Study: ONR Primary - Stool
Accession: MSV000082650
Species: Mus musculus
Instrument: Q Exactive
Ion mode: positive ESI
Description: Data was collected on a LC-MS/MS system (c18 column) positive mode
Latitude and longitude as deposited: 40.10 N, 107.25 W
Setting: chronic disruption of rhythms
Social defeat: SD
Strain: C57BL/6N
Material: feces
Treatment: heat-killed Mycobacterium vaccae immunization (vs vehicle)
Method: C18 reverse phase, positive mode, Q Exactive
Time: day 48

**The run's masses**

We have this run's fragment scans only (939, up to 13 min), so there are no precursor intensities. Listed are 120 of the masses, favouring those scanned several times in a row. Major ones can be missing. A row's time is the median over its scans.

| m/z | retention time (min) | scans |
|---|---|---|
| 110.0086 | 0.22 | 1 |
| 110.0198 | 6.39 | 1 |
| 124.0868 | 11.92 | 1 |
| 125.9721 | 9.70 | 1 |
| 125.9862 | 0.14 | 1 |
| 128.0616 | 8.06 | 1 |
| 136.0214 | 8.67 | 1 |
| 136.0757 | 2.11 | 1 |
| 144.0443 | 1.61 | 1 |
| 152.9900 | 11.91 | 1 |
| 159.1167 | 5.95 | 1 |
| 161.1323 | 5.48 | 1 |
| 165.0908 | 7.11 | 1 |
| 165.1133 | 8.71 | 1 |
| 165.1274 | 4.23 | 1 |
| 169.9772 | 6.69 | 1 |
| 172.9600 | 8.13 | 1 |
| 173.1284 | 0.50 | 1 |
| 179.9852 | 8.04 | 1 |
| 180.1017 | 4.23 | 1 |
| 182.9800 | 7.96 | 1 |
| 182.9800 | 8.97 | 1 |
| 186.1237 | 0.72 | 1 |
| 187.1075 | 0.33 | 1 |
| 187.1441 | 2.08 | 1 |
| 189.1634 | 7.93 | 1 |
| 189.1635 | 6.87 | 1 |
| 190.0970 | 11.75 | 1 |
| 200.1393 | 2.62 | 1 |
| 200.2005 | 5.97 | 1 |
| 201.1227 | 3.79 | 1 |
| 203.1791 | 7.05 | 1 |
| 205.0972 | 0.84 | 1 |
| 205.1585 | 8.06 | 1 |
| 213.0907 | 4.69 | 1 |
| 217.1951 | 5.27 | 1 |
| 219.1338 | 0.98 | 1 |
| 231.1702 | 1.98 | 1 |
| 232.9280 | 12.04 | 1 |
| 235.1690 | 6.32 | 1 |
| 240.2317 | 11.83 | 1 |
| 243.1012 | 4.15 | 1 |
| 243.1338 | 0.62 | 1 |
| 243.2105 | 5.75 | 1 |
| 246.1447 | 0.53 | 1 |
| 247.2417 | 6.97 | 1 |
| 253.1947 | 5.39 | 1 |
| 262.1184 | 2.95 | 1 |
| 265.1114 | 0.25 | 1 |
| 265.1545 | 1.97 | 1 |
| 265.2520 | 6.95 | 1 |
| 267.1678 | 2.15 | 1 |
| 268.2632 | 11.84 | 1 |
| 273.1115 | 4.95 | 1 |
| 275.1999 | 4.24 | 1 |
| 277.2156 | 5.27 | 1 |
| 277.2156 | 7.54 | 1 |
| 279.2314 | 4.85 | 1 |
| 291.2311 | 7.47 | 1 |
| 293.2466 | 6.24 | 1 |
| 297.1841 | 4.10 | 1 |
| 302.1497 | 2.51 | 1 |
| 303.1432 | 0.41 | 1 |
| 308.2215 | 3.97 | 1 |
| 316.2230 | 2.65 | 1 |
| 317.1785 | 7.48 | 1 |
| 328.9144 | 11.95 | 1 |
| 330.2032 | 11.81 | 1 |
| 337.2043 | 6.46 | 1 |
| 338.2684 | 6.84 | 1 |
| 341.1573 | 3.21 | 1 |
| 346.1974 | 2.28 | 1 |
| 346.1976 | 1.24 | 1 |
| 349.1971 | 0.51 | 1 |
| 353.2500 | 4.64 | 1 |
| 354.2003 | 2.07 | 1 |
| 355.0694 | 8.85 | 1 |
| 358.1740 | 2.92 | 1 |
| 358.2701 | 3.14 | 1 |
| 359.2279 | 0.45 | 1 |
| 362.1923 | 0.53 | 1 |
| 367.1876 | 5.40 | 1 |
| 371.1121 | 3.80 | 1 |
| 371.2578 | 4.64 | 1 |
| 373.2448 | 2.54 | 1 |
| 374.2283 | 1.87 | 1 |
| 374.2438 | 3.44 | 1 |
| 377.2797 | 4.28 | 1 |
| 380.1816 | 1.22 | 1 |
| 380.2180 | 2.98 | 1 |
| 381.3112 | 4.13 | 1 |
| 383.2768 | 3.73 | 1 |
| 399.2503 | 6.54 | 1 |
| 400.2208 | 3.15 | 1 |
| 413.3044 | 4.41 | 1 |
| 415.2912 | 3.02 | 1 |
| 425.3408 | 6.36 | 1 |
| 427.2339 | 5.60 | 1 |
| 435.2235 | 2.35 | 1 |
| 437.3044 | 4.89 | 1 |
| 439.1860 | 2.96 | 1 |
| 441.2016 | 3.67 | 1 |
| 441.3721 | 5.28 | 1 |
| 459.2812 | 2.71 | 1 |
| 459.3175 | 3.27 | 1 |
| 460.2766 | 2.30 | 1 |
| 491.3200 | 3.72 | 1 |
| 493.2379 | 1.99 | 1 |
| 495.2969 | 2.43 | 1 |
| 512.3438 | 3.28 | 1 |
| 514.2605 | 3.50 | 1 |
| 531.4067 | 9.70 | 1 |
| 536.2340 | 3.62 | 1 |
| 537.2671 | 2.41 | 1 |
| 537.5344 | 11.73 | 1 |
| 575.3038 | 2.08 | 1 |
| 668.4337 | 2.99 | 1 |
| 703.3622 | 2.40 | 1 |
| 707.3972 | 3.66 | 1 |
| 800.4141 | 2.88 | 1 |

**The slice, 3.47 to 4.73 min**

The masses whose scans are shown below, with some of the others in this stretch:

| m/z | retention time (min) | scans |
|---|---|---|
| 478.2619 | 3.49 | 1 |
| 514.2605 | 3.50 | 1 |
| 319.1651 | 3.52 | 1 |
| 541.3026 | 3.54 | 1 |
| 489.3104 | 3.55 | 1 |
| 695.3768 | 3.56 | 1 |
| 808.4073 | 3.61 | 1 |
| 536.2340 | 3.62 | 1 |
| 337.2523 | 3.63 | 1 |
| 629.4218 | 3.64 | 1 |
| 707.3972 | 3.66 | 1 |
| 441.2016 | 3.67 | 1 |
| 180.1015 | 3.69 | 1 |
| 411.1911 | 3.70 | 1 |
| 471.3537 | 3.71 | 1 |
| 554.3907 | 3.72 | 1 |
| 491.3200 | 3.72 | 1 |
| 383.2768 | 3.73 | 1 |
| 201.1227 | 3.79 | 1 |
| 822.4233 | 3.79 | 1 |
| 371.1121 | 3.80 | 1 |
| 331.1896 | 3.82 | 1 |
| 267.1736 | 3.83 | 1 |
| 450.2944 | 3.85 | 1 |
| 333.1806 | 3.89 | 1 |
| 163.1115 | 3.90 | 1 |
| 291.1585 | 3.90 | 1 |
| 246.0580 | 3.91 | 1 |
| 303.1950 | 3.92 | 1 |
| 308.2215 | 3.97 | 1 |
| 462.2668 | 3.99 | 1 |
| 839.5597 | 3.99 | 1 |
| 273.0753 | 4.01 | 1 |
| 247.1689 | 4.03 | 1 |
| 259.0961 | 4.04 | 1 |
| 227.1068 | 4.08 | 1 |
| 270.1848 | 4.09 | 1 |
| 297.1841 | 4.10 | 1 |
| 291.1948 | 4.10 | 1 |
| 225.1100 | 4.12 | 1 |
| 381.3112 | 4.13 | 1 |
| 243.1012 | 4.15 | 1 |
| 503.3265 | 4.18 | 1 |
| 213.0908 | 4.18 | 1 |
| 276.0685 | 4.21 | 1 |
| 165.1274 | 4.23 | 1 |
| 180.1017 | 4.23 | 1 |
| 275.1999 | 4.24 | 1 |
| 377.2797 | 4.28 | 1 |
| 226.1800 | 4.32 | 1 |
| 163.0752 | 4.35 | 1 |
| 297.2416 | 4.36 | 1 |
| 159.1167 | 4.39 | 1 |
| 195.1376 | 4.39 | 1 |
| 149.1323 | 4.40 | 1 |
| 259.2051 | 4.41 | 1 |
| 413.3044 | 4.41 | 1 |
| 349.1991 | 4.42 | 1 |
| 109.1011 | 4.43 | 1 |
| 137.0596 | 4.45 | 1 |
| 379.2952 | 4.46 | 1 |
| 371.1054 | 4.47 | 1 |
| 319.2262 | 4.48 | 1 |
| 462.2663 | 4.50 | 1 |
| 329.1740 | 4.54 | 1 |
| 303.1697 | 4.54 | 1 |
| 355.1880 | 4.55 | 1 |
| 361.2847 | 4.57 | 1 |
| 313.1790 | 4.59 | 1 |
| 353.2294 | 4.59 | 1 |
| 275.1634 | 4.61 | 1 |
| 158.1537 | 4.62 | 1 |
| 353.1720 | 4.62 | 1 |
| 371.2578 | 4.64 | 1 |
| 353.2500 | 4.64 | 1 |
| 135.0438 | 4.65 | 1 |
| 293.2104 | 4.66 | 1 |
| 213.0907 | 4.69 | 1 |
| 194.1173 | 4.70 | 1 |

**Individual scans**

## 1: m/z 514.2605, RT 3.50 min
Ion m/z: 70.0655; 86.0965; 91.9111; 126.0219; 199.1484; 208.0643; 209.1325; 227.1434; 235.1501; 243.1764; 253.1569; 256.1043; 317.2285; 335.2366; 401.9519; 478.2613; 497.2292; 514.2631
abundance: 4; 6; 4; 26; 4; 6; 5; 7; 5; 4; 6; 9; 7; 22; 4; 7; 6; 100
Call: Fragments with one fitting formula: 86.0965 C5H12N+, 70.0655 C4H8N+. Commonly read as 86.0965 (leucine or isoleucine immonium), 70.0655 (proline immonium), though other structures fit.

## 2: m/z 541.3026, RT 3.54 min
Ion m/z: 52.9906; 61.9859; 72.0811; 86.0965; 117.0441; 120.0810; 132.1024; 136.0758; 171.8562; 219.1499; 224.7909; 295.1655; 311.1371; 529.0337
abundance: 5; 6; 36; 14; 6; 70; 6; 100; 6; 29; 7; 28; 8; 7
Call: Ion C29H41N4O6+, likely [M+H]+ of C29H40N4O6; structure open. Confidence 0.88.
Possible structures for C29H40N4O6 [M+H]+ (probability): CCC(C)C(NC(=O)C(Cc1ccc(O)cc1)NC(=O)C(Cc1ccccc1)NC(=O)C(N)C(C)C)C(=O)O (in silico) 0.12; other 0.88
Annotated peaks: 72.0811: C4H10N+; 86.0965: C5H12N+; 117.0441: C7H5N2+; 120.0810: C8H10N+; 132.1024: C6H14NO2+; 136.0758: C8H10NO+; 219.1499: C13H19N2O+; 295.1655: C15H23N2O4+

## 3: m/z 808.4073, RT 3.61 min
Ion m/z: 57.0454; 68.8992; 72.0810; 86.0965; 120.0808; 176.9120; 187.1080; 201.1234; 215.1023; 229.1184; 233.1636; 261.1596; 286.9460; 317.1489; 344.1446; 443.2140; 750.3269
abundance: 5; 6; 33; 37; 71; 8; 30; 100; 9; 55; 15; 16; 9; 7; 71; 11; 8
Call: Ion C37H58N7O13+, likely [M+H]+ of C37H57N7O13; structure open. Confidence 0.97.
Annotated peaks: 57.0454: C2H5N2+; 72.0810: C4H10N+; 86.0965: C5H12N+; 120.0808: C8H10N+; 187.1080: C8H15N2O3+; 201.1234: C9H17N2O3+; 215.1023: C9H15N2O4+; 229.1184: C10H17N2O4+; 233.1636: C12H19N5+•; 261.1596: C15H21N2O2+; 317.1489: C17H21N2O4+

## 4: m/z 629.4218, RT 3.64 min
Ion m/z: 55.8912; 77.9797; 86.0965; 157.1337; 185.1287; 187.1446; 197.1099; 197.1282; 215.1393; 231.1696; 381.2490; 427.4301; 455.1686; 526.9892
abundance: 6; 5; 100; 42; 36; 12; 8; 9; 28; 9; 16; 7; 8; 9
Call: Ion C30H57N6O8+, likely [M+H]+ of C30H56N6O8; structure open. Confidence 0.95.
Annotated peaks: 86.0965: C5H12N+; 157.1337: C8H17N2O+; 185.1287: C9H17N2O2+; 187.1446: C9H19N2O2+; 197.1282: C10H17N2O2+; 215.1393: C10H19N2O3+; 231.1696: C11H23N2O3+

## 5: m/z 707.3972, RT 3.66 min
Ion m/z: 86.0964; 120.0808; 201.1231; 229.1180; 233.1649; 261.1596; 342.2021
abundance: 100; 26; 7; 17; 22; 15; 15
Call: Ion C34H55N6O10+, likely [M+H]+ of C34H54N6O10; structure open. Confidence 0.96. Class: Carboxylic acids and derivatives.
Annotated peaks: 86.0964: C5H12N+; 120.0808: C8H10N+; 201.1231: C9H17N2O3+; 229.1180: C10H17N2O4+; 233.1649: C14H21N2O+; 261.1596: C15H21N2O2+; 342.2021: C16H28N3O5+

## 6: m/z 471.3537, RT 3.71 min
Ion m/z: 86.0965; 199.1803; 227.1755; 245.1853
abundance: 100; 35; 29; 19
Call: Ion formula C24H47N4O5+; adduct and structure open. Confidence 1.00.
Annotated peaks: 86.0965: C5H12N+; 199.1803: C11H23N2O+; 227.1755: C12H23N2O2+; 245.1853: C12H25N2O3+

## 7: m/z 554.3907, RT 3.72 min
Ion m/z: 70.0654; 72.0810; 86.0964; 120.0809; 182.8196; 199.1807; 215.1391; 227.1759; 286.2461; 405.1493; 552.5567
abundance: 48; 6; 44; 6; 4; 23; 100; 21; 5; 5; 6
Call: Ion C28H52N5O6+, likely [M+H]+ of C28H51N5O6; structure open. Confidence 0.94.
Annotated peaks: 70.0654: C4H8N+; 72.0810: C4H10N+; 86.0964: C5H12N+; 120.0809: C8H10N+; 199.1807: C11H23N2O+; 215.1391: C10H19N2O3+; 227.1759: C12H23N2O2+

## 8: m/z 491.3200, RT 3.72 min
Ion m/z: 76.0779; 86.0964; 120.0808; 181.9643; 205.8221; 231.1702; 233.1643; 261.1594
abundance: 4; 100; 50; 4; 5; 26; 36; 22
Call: Ion formula C26H43N4O5+; adduct and structure open. Confidence 1.00. Class: Polypeptides.
Annotated peaks: 86.0964: C5H12N+; 120.0808: C8H10N+; 231.1702: C11H23N2O3+; 233.1643: C14H21N2O+; 261.1594: C15H21N2O2+

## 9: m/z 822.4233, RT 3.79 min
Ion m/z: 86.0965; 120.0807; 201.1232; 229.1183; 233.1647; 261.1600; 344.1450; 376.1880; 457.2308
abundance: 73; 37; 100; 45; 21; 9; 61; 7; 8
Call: Ion C38H60N7O13+, likely [M+H]+ of C38H59N7O13; structure open. Confidence 0.95.
Annotated peaks: 86.0965: C5H12N+; 120.0807: C8H10N+; 201.1232: C9H17N2O3+; 229.1183: C10H17N2O4+; 233.1647: C14H21N2O+; 261.1600: C15H21N2O2+; 344.1450: C14H22N3O7+

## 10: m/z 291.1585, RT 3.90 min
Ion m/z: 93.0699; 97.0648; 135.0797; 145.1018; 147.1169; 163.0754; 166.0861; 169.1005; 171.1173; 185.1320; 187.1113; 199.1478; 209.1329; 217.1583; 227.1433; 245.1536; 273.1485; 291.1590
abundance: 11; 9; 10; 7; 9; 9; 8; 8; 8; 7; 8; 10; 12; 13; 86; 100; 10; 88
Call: Ion C17H23O4+, likely [M+H]+ of C17H22O4; structure open. Confidence 0.92.
Annotated peaks: 93.0699: C7H9+; 97.0648: C6H9O+; 135.0797: C9H11O+; 145.1018: C11H13+; 147.1169: C11H15+; 163.0754: C10H11O2+; 169.1005: C13H13+; 171.1173: C13H15+; 185.1320: C14H17+; 187.1113: C13H15O+; 199.1478: C15H19+ (C2H4O4 lost); 209.1329: C16H17+; 217.1583: C15H21O+ (C2H2O3 lost); 227.1433: C16H19O+ (CH2O2 + H2O lost); 245.1536: C16H21O2+ (CH2O2 lost); 273.1485: C17H21O3+ (H2O lost); 291.1590: precursor

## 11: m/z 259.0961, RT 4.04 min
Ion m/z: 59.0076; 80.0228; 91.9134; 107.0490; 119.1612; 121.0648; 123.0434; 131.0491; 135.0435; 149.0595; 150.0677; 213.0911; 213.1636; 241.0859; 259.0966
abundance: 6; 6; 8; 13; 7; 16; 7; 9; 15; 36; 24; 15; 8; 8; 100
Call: [M+H]+ of C15H14O4; a weak lead is Rhapontigenin, COc1ccc(C=Cc2cc(O)cc(O)c2)cc1O or something close to it. Confidence 0.62. Class: Stilbenes.
Possible structures for C15H14O4 [M+H]+ (probability): Rhapontigenin, COc1ccc(C=Cc2cc(O)cc(O)c2)cc1O 0.21; Cc1c(O)cc(C=Cc2ccc(O)c(O)c2)cc1O (in silico) 0.11; COc1ccc(C=Cc2cc(O)cc(O)c2)c(O)c1 0.04; other 0.64
Annotated peaks: 107.0490: C7H7O+; 121.0648: C8H9O+; 123.0434: C7H7O2+; 131.0491: C9H7O+; 135.0435: C8H7O2+; 149.0595: C9H9O2+; 150.0677: C9H10O2+•; 213.0911: C14H13O2+ (CH2O2 lost); 241.0859: C15H13O3+ (H2O lost); 259.0966: precursor

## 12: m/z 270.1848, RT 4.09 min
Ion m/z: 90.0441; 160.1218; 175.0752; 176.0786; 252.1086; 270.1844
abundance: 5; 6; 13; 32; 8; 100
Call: Tentative composition C18H24NO+. This ion alone may not settle the call.

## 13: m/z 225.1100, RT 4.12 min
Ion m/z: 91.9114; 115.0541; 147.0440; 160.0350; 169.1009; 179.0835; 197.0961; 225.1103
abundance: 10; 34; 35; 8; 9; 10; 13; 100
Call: No annotation.

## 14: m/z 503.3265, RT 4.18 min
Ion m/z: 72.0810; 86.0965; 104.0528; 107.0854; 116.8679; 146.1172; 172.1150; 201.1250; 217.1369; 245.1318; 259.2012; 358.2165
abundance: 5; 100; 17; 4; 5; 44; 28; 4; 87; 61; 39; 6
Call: Tentative composition C24H47N4O5S+. Confidence 0.54.
Annotated peaks: 72.0810: C4H10N+; 86.0965: C5H12N+; 104.0528: C4H10NS+; 107.0854: C8H11+; 146.1172: C7H16NO2+; 172.1150: C9H18NS+; 217.1369: C10H21N2OS+; 259.2012: C13H27N2O3+; 358.2165: C17H32N3O3S+

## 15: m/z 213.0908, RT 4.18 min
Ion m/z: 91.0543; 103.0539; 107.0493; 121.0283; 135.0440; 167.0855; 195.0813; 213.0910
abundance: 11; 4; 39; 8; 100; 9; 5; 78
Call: Ion C14H13O2+, likely [M+H]+ of C14H12O2; structure open. Confidence 0.97. Class: Stilbenes.
Annotated peaks: 91.0543: C7H7+; 103.0539: C8H7+; 107.0493: C7H7O+; 121.0283: C7H5O2+ (C7H8 lost); 135.0440: C8H7O2+ (C6H6 lost); 167.0855: C13H11+ (CH2O2 lost); 195.0813: C14H11O+ (H2O lost); 213.0910: precursor

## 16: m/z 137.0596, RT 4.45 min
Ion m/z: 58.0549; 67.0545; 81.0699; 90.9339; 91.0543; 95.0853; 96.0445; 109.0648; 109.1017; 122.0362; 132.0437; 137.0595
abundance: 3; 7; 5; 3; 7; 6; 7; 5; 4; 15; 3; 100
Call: Ion formula C8H9O2+; adduct and structure open. Confidence 0.97.
Possible structures for C8H8O2 [M+H]+ (probability): 2-oxabicyclo[3.2.2]nona-1(7),5,8-trien-3-ol, OC1Cc2ccc(cc2)O1 0.11; 2,5-dimethyl-7-oxabicyclo[4.1.0]hepta-1(6),2,4-trien-3-ol, Cc1cc(O)c(C)c2c1O2 0.08; 4,7-dimethyl-6-oxabicyclo[3.1.1]hepta-1,3,5(7)-trien-2-ol, Cc1cc(O)c2c(C)c1O2 0.06; 2,4-dimethyl-7-oxabicyclo[4.1.0]hepta-1(6),2,4-trien-3-ol, Cc1cc2c(c(C)c1O)O2 0.05; other 0.70
Annotated peaks: 67.0545: C5H7+ (C3H2O2 lost); 81.0699: C6H9+ (C2O2 lost); 91.0543: C7H7+ (CH2O2 lost); 109.0648: C7H9O+ (CO lost); 122.0362: C7H6O2+•; 137.0595: precursor

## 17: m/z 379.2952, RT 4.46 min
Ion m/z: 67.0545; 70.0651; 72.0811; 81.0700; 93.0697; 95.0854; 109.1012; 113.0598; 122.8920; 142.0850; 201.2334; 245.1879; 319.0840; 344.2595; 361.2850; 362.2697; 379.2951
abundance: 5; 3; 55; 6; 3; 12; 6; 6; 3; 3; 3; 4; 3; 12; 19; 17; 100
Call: Ion C22H39N2O3+, likely [M+H]+ of C22H38N2O3; structure open. Confidence 0.80.
Annotated peaks: 67.0545: C5H7+; 70.0651: C4H8N+; 72.0811: C4H10N+; 81.0700: C6H9+; 93.0697: C7H9+; 95.0854: C7H11+; 109.1012: C8H13+; 113.0598: C6H9O2+; 201.2334: C12H29N2+; 344.2595: C22H34NO2+ (H2O + NH3 lost); 361.2850: C22H37N2O2+ (H2O lost); 362.2697: C22H36NO3+ (NH3 lost); 379.2951: precursor

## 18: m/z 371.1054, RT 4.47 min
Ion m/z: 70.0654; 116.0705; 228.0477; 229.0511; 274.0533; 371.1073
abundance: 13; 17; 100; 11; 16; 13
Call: Ion formula C19H19N2O4S+; adduct and structure open. Confidence 0.97. Class: Carboxylic acids and derivatives.
Annotated peaks: 70.0654: C4H8N+; 116.0705: C5H10NO2+; 228.0477: C13H10NOS+; 274.0533: C14H12NO3S+ (C5H7NO lost); 371.1073: precursor

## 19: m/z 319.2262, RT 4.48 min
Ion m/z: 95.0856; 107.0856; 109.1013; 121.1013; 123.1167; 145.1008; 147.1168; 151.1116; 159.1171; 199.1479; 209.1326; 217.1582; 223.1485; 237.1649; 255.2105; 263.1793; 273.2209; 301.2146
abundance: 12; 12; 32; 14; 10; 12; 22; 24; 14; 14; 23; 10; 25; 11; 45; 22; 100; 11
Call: Ion C20H31O3+, likely [M+H]+ of C20H30O3; structure open. Confidence 0.76. Class: Prenol lipids.
Possible structures (probability): Isosteviol, CC12CCC3C(CCC4C(C)(C(=O)O)CCCC34C)(CC1=O)C2 as [M+H]+ 0.12; Steviol, C=C1CC23CCC4C(C)(C(=O)O)CCCC4(C)C2CCC1(O)C3 as [M+H]+ 0.09; C=C1CCC2C(C)(C(=O)O)CCCC2(C)C1CCC(=CCO)CO as [M+H-H2O]+ 0.07; CC(C)C1=CC2(O)CCC3C(C)(C)CCCC34C(=O)OC24CC1 as [M+H]+ 0.05; other 0.67
Annotated peaks: 95.0856: C7H11+; 107.0856: C8H11+; 109.1013: C8H13+; 121.1013: C9H13+; 123.1167: C9H15+; 145.1008: C11H13+; 147.1168: C11H15+; 151.1116: C10H15O+; 159.1171: C12H15+; 199.1479: C15H19+; 217.1582: C15H21O+; 223.1485: C17H19+; 255.2105: C19H27+ (CH2O2 + H2O lost); 273.2209: C19H29O+ (CH2O2 lost)

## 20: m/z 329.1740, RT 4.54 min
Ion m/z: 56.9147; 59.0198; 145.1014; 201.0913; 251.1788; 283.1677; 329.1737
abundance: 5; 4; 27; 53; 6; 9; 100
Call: Ion formula C20H25O4+; adduct and structure open. Confidence 0.99.
Possible structures for C20H24O4 [M+H]+ (probability): COc1ccc(C2=CCCC(C)C=CC(C(=O)O)=CC2)c(OC)c1 0.09; CC12CCC3c4ccc(C(O)C(=O)O)cc4CCC3C1CCC2=O 0.07; other 0.84
Annotated peaks: 145.1014: C11H13+; 201.0913: C13H13O2+; 251.1788: C19H23+ (CH2O4 lost); 329.1737: precursor

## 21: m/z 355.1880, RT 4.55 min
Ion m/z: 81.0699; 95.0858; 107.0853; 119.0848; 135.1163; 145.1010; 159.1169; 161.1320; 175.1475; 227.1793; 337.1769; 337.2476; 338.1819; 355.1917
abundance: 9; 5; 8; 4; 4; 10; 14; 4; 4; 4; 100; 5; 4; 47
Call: Ion C20H28NaO4+, likely [M+Na]+ of C20H28O4; structure open. Confidence 0.96.
Annotated peaks: 81.0699: C6H9+; 95.0858: C7H11+; 107.0853: C8H11+; 119.0848: C9H11+; 135.1163: C10H15+; 145.1010: C11H13+; 159.1169: C12H15+; 161.1320: C12H17+; 175.1475: C13H19+; 227.1793: C17H23+; 337.1769: C20H26NaO3+ (H2O lost); 355.1917: precursor

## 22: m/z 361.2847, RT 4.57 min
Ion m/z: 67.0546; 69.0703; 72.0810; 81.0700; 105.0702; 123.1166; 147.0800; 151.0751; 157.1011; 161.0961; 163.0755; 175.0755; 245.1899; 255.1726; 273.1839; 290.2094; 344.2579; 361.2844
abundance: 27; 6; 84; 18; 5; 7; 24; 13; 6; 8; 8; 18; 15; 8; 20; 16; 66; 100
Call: Ion formula C22H37N2O2+; adduct and structure open. Confidence 0.99.
Annotated peaks: 67.0546: C5H7+; 69.0703: C5H9+; 72.0810: C4H10N+; 81.0700: C6H9+; 105.0702: C8H9+; 123.1166: C9H15+; 147.0800: C10H11O+; 151.0751: C9H11O2+; 157.1011: C12H13+; 161.0961: C11H13O+; 163.0755: C10H11O2+; 175.0755: C11H11O2+; 245.1899: C17H25O+; 273.1839: C18H25O2+ (C4H12N2 lost); 344.2579: C22H34NO2+ (NH3 lost); 361.2844: precursor

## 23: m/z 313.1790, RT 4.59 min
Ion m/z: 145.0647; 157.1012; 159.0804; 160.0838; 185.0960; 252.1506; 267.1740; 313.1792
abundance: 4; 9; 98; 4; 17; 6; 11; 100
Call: Ion formula C20H25O3+; adduct and structure open. Confidence 1.00. Class: Prenol lipids.
Annotated peaks: 145.0647: C10H9O+; 157.1012: C12H13+; 159.0804: C11H11O+; 185.0960: C13H13O+; 267.1740: C19H23O+ (CH2O2 lost); 313.1792: precursor

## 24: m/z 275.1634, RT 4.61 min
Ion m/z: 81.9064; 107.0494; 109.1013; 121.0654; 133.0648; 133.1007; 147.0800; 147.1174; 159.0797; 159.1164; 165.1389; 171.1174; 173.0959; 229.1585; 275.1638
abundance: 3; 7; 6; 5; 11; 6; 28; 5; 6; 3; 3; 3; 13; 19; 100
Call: Ion formula C17H23O3+; adduct and structure open. Confidence 1.00.
Annotated peaks: 107.0494: C7H7O+; 109.1013: C8H13+; 121.0654: C8H9O+; 133.0648: C9H9O+; 133.1007: C10H13+; 147.0800: C10H11O+; 147.1174: C11H15+; 159.0797: C11H11O+; 159.1164: C12H15+; 171.1174: C13H15+; 173.0959: C12H13O+; 229.1585: C16H21O+ (CH2O2 lost); 275.1638: precursor

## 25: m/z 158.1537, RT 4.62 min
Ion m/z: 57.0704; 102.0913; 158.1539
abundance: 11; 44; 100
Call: Ion C9H20NO+, likely [M+H]+ of C9H19NO; structure open. Confidence 0.98.
Annotated peaks: 57.0704: C4H9+; 102.0913: C5H12NO+ (C4H8 lost); 158.1539: precursor

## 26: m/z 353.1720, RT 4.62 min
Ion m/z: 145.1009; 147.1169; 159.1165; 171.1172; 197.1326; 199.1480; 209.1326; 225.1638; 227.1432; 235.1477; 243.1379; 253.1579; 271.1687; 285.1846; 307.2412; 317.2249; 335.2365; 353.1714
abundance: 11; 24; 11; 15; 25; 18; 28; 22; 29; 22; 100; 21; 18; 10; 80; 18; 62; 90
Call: Tentative composition C20H26NaO4+. Confidence 0.57.
Annotated peaks: 145.1009: C11H13+; 147.1169: C11H15+; 159.1165: C12H15+; 171.1172: C13H15+; 197.1326: C15H17+; 199.1480: C15H19+; 209.1326: C16H17+; 225.1638: C17H21+; 227.1432: C16H19O+; 235.1477: C18H19+; 243.1379: C16H19O2+; 253.1579: C18H21O+; 271.1687: C18H23O2+ (C2H3NaO2 lost); 285.1846: C19H25O2+ (CHNaO2 lost); 353.1714: precursor

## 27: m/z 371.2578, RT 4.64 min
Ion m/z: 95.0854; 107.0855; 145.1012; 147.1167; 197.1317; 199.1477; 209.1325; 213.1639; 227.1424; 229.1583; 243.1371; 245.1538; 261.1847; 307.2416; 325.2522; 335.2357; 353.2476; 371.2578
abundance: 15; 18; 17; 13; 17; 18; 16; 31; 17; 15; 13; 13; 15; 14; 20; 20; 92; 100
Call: Ion formula C24H35O3+; adduct and structure open. Confidence 1.00. Class: Steroids and steroid derivatives.
Annotated peaks: 95.0854: C7H11+; 107.0855: C8H11+; 145.1012: C11H13+; 147.1167: C11H15+; 197.1317: C15H17+; 199.1477: C15H19+; 209.1325: C16H17+; 213.1639: C16H21+; 227.1424: C16H19O+; 229.1583: C16H21O+; 243.1371: C16H19O2+; 245.1538: C16H21O2+; 261.1847: C17H25O2+; 307.2416: C23H31+ (CH2O2 + H2O lost); 325.2522: C23H33O+ (CH2O2 lost); 335.2357: C24H31O+ (2 H2O lost); 353.2476: C24H33O2+ (H2O lost); 371.2578: precursor

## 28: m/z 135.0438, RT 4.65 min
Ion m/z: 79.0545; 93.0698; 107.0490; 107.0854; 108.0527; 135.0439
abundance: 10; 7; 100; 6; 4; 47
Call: Ion formula C8H7O2+; adduct and structure open. Possibly formed in the source. Confidence 1.00.
Annotated peaks: 79.0545: C6H7+ (C2O2 lost); 107.0490: C7H7O+ (CO lost); 135.0439: precursor

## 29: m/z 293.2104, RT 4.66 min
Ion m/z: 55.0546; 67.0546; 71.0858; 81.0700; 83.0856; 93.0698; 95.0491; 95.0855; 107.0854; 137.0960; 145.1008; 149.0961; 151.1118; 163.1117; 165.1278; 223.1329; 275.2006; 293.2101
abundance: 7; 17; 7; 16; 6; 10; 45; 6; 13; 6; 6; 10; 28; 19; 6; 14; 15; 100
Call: Ion formula C18H29O3+; adduct and structure open. Confidence 1.00.
Annotated peaks: 55.0546: C4H7+; 67.0546: C5H7+; 71.0858: C5H11+; 81.0700: C6H9+; 83.0856: C6H11+; 93.0698: C7H9+; 95.0491: C6H7O+; 95.0855: C7H11+; 107.0854: C8H11+; 137.0960: C9H13O+; 145.1008: C11H13+; 149.0961: C10H13O+; 151.1118: C10H15O+; 163.1117: C11H15O+; 165.1278: C11H17O+; 223.1329: C13H19O3+ (C5H10 lost); 275.2006: C18H27O2+ (H2O lost); 293.2101: precursor

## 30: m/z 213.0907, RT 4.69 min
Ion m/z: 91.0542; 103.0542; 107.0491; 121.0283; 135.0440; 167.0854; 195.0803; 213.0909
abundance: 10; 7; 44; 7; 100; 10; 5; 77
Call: Ion formula C14H13O2+; adduct and structure open. Confidence 1.00. Class: Stilbenes.
Annotated peaks: 91.0542: C7H7+; 103.0542: C8H7+; 107.0491: C7H7O+; 121.0283: C7H5O2+ (C7H8 lost); 135.0440: C8H7O2+ (C6H6 lost); 167.0854: C13H11+ (CH2O2 lost); 195.0803: C14H11O+ (H2O lost); 213.0909: precursor

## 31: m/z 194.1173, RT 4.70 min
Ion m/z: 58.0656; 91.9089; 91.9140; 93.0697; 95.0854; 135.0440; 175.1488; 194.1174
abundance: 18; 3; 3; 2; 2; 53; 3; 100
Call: Ion formula C11H16NO2+; adduct and structure open. Confidence 0.98.
Possible structures (probability): (3-carboxyphenyl)methyl-trimethylazanium, C[N+](C)(C)Cc1cccc(C(=O)O)c1 as [M]+ 0.15; 3,4-Methylenedioxy-N-methylamphetamine (MDMA), CNC(C)Cc1ccc2c(c1)OCO2 as [M+H]+ 0.14; (4-carboxyphenyl)methyl-trimethylazanium, C[N+](C)(C)Cc1ccc(C(=O)O)cc1 as [M]+ 0.09; C[N+](C)(C)CC(=O)c1cccc(O)c1 as [M]+ (in silico) 0.03; other 0.59
Annotated peaks: 58.0656: C3H8N+; 93.0697: C7H9+; 95.0854: C7H11+ (C4H5NO2 lost); 135.0440: C8H7O2+ (C3H9N lost); 194.1174: precursor

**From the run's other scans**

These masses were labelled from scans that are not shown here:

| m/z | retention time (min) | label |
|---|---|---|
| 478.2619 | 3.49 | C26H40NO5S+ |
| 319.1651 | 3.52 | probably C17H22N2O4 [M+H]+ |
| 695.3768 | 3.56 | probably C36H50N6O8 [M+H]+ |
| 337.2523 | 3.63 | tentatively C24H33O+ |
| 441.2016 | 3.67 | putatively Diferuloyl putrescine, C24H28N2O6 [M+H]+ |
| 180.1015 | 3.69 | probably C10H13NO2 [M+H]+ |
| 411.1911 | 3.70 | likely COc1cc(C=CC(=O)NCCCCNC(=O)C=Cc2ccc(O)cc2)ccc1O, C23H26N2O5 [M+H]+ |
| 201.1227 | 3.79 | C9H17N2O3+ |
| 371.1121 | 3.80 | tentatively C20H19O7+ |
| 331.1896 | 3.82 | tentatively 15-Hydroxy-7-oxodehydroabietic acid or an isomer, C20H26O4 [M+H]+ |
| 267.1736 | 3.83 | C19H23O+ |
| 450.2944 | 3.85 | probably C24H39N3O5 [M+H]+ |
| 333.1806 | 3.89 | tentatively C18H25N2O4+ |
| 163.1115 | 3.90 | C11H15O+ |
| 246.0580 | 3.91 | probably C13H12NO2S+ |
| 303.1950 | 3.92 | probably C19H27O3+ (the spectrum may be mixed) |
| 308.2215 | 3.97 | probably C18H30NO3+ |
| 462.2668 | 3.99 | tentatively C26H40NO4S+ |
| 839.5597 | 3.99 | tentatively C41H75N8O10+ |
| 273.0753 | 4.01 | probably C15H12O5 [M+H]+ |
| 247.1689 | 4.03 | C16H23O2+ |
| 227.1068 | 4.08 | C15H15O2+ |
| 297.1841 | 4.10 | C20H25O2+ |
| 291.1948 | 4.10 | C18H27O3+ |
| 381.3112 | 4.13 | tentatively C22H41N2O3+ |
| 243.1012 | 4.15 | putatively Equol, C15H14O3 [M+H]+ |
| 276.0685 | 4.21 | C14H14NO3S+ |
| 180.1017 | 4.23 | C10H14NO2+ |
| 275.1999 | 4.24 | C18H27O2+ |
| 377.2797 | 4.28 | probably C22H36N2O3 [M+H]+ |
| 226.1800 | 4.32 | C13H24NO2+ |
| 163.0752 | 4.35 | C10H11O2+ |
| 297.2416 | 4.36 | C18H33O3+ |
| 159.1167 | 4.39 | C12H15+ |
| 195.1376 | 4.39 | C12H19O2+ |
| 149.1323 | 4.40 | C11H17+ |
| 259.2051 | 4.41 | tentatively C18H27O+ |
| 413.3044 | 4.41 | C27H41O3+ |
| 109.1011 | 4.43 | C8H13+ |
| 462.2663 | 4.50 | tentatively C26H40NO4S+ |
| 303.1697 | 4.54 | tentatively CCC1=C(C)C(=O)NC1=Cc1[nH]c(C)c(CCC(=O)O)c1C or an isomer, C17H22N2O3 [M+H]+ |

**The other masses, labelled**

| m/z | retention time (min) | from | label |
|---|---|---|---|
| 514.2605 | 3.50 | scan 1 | unknown |
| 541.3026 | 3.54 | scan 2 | probably C29H40N4O6 [M+H]+ |
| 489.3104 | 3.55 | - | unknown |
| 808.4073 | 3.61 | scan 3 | probably C37H57N7O13 [M+H]+ |
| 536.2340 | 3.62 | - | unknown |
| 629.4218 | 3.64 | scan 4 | probably C30H56N6O8 [M+H]+ |
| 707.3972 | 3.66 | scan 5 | probably C34H54N6O10 [M+H]+ |
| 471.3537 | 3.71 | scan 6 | C24H47N4O5+ |
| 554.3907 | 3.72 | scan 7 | probably C28H51N5O6 [M+H]+ |
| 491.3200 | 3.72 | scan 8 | C26H43N4O5+ |
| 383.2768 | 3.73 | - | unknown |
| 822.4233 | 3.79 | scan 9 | probably C38H59N7O13 [M+H]+ |
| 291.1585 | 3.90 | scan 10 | probably C17H22O4 [M+H]+ |
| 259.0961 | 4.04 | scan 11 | tentatively Rhapontigenin or an isomer, C15H14O4 [M+H]+ |
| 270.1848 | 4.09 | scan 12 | tentatively C18H24NO+ |
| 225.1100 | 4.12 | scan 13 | unknown |
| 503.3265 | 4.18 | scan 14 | tentatively C24H47N4O5S+ |
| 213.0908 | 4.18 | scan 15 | probably C14H12O2 [M+H]+ |
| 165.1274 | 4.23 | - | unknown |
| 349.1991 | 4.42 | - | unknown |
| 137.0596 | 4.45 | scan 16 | C8H9O2+ |
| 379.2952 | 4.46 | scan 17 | probably C22H38N2O3 [M+H]+ |
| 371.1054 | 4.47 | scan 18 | C19H19N2O4S+ |
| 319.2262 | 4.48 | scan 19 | probably C20H30O3 [M+H]+ |
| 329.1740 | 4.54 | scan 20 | C20H25O4+ |
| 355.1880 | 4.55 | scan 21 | probably C20H28O4 [M+Na]+ |
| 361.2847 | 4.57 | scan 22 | C22H37N2O2+ |
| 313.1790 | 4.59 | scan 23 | C20H25O3+ |
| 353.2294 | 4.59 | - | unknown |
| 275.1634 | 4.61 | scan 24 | C17H23O3+ |
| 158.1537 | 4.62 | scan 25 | probably C9H19NO [M+H]+ |
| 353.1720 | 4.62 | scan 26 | tentatively C20H26NaO4+ |
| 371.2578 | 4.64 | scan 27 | C24H35O3+ |
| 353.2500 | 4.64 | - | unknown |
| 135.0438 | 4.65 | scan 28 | C8H7O2+ |
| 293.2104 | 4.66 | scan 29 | C18H29O3+ |
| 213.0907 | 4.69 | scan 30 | C14H13O2+ |
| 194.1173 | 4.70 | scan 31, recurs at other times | C11H16NO2+ (perhaps background, or a peak's tail) |